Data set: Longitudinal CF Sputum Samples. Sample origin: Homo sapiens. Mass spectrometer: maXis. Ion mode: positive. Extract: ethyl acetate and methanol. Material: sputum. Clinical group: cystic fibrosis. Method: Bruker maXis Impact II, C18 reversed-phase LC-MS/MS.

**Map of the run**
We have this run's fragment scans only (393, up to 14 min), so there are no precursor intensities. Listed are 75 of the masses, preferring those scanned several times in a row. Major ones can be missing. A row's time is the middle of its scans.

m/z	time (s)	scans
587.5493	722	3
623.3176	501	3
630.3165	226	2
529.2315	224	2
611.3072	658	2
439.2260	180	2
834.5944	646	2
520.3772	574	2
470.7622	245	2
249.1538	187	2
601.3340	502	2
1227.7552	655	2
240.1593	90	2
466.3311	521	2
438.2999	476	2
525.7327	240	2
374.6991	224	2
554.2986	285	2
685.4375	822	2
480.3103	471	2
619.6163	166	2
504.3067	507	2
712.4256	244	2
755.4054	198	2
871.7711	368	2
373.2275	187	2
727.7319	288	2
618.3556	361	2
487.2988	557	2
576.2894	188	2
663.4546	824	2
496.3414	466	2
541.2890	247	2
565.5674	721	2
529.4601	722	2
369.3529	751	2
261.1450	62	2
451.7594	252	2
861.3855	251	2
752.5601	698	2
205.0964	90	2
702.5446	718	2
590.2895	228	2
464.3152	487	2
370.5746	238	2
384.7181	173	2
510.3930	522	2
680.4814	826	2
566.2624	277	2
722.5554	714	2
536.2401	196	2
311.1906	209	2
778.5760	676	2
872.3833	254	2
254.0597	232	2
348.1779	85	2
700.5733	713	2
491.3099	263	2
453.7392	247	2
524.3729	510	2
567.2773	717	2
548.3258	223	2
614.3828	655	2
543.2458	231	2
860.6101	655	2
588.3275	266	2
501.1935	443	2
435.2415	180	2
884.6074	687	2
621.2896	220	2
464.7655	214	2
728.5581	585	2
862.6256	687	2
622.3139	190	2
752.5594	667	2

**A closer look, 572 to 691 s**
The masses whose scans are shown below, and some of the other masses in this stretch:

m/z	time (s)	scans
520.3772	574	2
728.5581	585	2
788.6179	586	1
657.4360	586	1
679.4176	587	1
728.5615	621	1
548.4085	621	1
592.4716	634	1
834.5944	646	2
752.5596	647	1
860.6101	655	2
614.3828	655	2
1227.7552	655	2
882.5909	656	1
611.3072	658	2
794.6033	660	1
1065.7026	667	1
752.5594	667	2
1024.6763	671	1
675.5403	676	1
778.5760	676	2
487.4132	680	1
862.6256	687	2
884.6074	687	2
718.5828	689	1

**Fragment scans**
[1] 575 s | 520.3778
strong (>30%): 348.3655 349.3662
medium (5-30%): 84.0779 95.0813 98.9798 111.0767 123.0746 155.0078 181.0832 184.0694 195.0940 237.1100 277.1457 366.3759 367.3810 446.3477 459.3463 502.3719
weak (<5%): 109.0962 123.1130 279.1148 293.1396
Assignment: Ion formula probably C27H55NO6P+. A better scan would help confirm this.

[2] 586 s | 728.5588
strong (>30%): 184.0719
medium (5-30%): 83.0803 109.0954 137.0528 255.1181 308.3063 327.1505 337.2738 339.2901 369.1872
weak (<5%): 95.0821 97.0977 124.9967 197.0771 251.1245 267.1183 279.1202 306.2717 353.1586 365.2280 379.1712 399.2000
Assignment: Ion formula probably C41H79NO7P+. A better scan would help confirm this. Estimated probability 0.89.
Peaks:
184.0719 C5H15NO4P+
255.1181 C20H15+
337.2738 C21H37O3+
339.2901 C21H39O3+

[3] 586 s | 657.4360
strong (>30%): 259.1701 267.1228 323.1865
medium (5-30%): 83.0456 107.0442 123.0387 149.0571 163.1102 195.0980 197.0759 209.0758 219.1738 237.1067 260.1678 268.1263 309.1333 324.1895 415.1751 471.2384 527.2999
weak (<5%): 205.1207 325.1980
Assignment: Tentatively CC(C)(C)c1cc(CCC(=O)OCC(CO)(CO)COC(=O)CCc2cc(C(C)(C)C)c(O)c(C(C)(C)C)c2)cc(C(C)(C)C)c1O or a related isomer (C39H60O8, [M+H]+). Estimated probability 0.51.
Peaks:
219.1738 C15H23O+
259.1701 C17H23O2+
267.1228 C14H19O5+
309.1333 C16H21O6+
323.1865 C18H27O5+
415.1751 C23H27O7+
471.2384 C27H35O7+ (loss of C12H26O)
527.2999 C31H43O7+ (loss of C8H18O)
Possible structures for C39H60O8 [M+H]+ (probability):
CC(C)(C)c1cc(CCC(=O)OCC(CO)(CO)COC(=O)CCc2cc(C(C)(C)C)c(O)c(C(C)(C)C)c2)cc(C(C)(C)C)c1O: 0.39
CC(C)(C)c1cc(CCC(=O)OCC(C)(COC(=O)CCc2cc(C(C)(C)C)c(O)c(C(C)(C)C)c2)C(O)O)cc(C(C)(C)C)c1O: 0.06
other: 0.55

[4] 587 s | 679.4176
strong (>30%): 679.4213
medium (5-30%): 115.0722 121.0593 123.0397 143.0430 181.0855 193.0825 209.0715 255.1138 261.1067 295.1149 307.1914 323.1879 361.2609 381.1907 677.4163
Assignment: Elutes with scan 3, and the two masses fit one molecule, C39H60O8, as [M+H]+ there and [M+Na]+ here. So this ion is probably C39H60NaO8+.

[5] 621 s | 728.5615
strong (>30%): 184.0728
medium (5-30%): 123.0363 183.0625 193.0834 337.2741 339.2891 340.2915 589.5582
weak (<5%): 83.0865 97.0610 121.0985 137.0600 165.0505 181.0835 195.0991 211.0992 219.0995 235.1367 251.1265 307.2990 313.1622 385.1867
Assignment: The ion is C41H79NO7P+. A better scan would help confirm this. Estimated probability 0.96.
Peaks:
137.0600 C8H9O2+
184.0728 C5H15NO4P+
307.2990 C21H39O+
337.2741 C21H37O3+
339.2891 C21H39O3+
589.5582 C39H73O3+ (loss of C2H6NO4P)

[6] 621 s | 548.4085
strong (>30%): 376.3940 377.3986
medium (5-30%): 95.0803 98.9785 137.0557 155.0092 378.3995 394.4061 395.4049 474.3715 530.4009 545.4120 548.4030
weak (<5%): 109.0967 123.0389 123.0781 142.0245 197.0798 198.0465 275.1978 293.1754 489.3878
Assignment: Probably LPE O-24:2, C29H58NO6P, as [M+H]+. Estimated probability 0.78.
Peaks:
155.0092 C3H8O5P+
376.3940 C26H50N+ (loss of C3H9O6P)
394.4061 C26H52NO+ (loss of C3H7O5P)
474.3715 C26H53NO4P+ (loss of C3H6O2)
548.4030 C29H59NO6P+ precursor

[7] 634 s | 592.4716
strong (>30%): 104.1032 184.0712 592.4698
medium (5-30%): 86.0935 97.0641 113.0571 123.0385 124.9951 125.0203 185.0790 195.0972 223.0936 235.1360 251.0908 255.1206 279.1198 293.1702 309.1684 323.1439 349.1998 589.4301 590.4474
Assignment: The ion is C32H67NO6P+.

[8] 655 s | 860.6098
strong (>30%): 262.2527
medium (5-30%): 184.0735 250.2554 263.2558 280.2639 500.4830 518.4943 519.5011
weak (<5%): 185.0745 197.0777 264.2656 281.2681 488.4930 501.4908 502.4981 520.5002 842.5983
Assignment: A weak lead: Hex2Cer 34:2;O2, C46H85NO13, [M+H]+. Estimated probability 0.76.
Peaks:
262.2527 C18H32N+
280.2639 C18H34NO+
500.4830 C34H62NO+
518.4943 C34H64NO2+

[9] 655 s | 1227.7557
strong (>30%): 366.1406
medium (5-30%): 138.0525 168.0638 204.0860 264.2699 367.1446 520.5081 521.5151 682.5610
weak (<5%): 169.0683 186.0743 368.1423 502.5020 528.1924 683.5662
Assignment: Tentatively CCCCCCCCCCCCCC=CC(O)C(COC1OC(CO)C(OC2OC(CO)C(OC3OC(CO)C(O)C(O)C3NC(C)=O)C(OC3OC(CO)C(O)C(O)C3O)C2O)C(O)C1O)NC(=O)CCCCCCCCCCCCCCC or a related isomer (C60H110N2O23, [M+H]+). Estimated probability 0.52.
Peaks:
204.0860 C8H14NO5+
264.2699 C18H34N+
366.1406 C14H24NO10+

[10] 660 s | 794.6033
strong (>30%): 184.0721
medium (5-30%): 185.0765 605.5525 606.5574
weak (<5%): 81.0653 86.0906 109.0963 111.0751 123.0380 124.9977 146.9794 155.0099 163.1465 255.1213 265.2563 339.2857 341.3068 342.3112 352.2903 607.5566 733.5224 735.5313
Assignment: Ion formula probably C46H85NO7P+. A better scan would help confirm this. Estimated probability 0.63.
Peaks:
184.0721 C5H15NO4P+

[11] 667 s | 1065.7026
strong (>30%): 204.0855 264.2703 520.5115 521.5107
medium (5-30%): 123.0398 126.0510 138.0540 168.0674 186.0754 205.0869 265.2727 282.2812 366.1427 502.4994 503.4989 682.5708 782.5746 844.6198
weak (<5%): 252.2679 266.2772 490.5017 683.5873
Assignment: The ion is C54H101N2O18+.

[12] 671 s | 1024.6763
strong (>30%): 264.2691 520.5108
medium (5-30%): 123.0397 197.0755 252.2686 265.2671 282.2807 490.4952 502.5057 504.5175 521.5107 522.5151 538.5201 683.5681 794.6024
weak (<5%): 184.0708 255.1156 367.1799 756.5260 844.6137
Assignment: Ion C52H98NO18+, likely [M+H]+ of C52H97NO18; structure open. Estimated probability 0.97. Class: Sphingolipids.
Peaks:
252.2686 C17H34N+
255.1156 C20H15+
264.2691 C18H34N+
282.2807 C18H36NO+
490.4952 C33H64NO+
756.5260 C41H74NO11+
794.6024 C42H84NO12+
844.6137 C46H86NO12+ (loss of C6H12O6)
Possible structures for C52H97NO18 [M+H]+ (probability):
CCCCCCCCCCCCCC=CC(O)C(COC1OC(CO)C(OC2OC(CO)C(OC3OC(CO)C(O)C(O)C3O)C(O)C2O)C(O)C1O)NC(=O)CCCCCCCCCCCCCCC: 0.20
iGb3Cer d18:1/16:0, CCCCCCCCCCCCCC=CC(O)C(COC1OC(CO)C(OC2OC(CO)C(O)C(OC3OC(CO)C(O)C(O)C3O)C2O)C(O)C1O)NC(=O)CCCCCCCCCCCCCCC: 0.10
CCCCCCCCCCCCCC=CC(O)C(COC1OC(COC2OC(COC3OC(CO)C(O)C(O)C3O)C(O)C(O)C2O)C(O)C(O)C1O)NC(=O)CCCCCCCCCCCCCCC: 0.06
other: 0.64

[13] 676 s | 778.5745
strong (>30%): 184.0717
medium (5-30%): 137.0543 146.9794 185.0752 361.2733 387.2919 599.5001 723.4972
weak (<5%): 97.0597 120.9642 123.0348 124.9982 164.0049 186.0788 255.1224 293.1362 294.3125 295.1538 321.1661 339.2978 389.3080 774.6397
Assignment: Ion formula probably C45H81NO7P+. Estimated probability 0.76. Class: Glycerophospholipids.
Peaks:
361.2733 C23H37O3+
599.5001 C39H67O4+ (loss of C6H14NO3P)

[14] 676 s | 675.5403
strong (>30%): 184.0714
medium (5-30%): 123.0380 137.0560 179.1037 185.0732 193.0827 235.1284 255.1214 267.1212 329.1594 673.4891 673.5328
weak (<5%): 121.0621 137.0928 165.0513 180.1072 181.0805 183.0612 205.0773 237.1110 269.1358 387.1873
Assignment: Ion formula probably C37H76N2O6P+. A better scan would help confirm this.

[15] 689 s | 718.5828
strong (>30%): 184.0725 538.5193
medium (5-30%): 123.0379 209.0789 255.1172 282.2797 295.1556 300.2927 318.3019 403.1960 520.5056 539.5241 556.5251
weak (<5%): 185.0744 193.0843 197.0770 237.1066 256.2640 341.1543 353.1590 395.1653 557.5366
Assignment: Neutral losses: C6H10O5 to 556.5251, C6H12O6 to 538.5193. No confident formula. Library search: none.

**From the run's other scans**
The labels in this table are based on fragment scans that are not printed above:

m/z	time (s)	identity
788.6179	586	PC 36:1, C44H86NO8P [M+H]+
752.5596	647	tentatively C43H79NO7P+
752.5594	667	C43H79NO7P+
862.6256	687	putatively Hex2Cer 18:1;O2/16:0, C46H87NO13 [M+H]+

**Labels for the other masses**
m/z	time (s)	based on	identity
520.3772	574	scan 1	tentatively C27H55NO6P+
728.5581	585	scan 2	tentatively C41H79NO7P+
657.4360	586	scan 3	tentatively CC(C)(C)c1cc(CCC(=O)OCC(CO)(CO)COC(=O)CCc2cc(C(C)(C)C)c(O)c(C(C)(C)C)c2)cc(C(C)(C)C)c1O or an isomer, C39H60O8 [M+H]+, usually a lab contaminant
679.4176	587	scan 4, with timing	probably [M+Na]+ of the molecule that gives 657.4360 (C39H60O8), usually a lab contaminant
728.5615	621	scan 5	probably C41H79NO7P+
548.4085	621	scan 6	likely LPE O-24:2, C29H58NO6P [M+H]+
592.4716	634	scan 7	probably C32H67NO6P+
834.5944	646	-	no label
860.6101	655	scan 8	tentatively Hex2Cer 34:2;O2, C46H85NO13 [M+H]+
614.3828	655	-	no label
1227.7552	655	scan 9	tentatively CCCCCCCCCCCCCC=CC(O)C(COC1OC(CO)C(OC2OC(CO)C(OC3OC(CO)C(O)C(O)C3NC(C)=O)C(OC3OC(CO)C(O)C(O)C3O)C2O)C(O)C1O)NC(=O)CCCCCCCCCCCCCCC or an isomer, C60H110N2O23 [M+H]+
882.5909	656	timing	probably [M+Na]+ of the molecule that gives 860.6101 (tentatively Hex2Cer 34:2;O2)
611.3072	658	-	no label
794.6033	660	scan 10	tentatively C46H85NO7P+
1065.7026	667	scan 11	probably C54H101N2O18+
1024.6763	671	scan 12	probably C52H97NO18 [M+H]+
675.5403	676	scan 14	tentatively C37H76N2O6P+
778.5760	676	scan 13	tentatively C45H81NO7P+
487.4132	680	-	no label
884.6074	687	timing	probably [M+Na]+ of the molecule that gives 862.6256 (putatively Hex2Cer 18:1;O2/16:0)
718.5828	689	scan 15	no label

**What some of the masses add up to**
- At 586 s, 2 masses probably come from one molecule, tentatively CC(C)(C)c1cc(CCC(=O)OCC(CO)(CO)COC(=O)CCc2cc(C(C)(C)C)c(O)c(C(C)(C)C)c2)cc(C(C)(C)C)c1O or an isomer (C39H60O8), usually a lab contaminant: 657.4360 [M+H]+ and 679.4176 [M+Na]+.
- At 655 s, 2 masses probably come from one molecule, tentatively Hex2Cer 34:2;O2 (C46H85NO13): 860.6101 [M+H]+ and 882.5909 [M+Na]+.
- At 687 s, 2 masses probably come from one molecule, putatively Hex2Cer 18:1;O2/16:0 (C46H87NO13): 862.6256 [M+H]+ and 884.6074 [M+Na]+.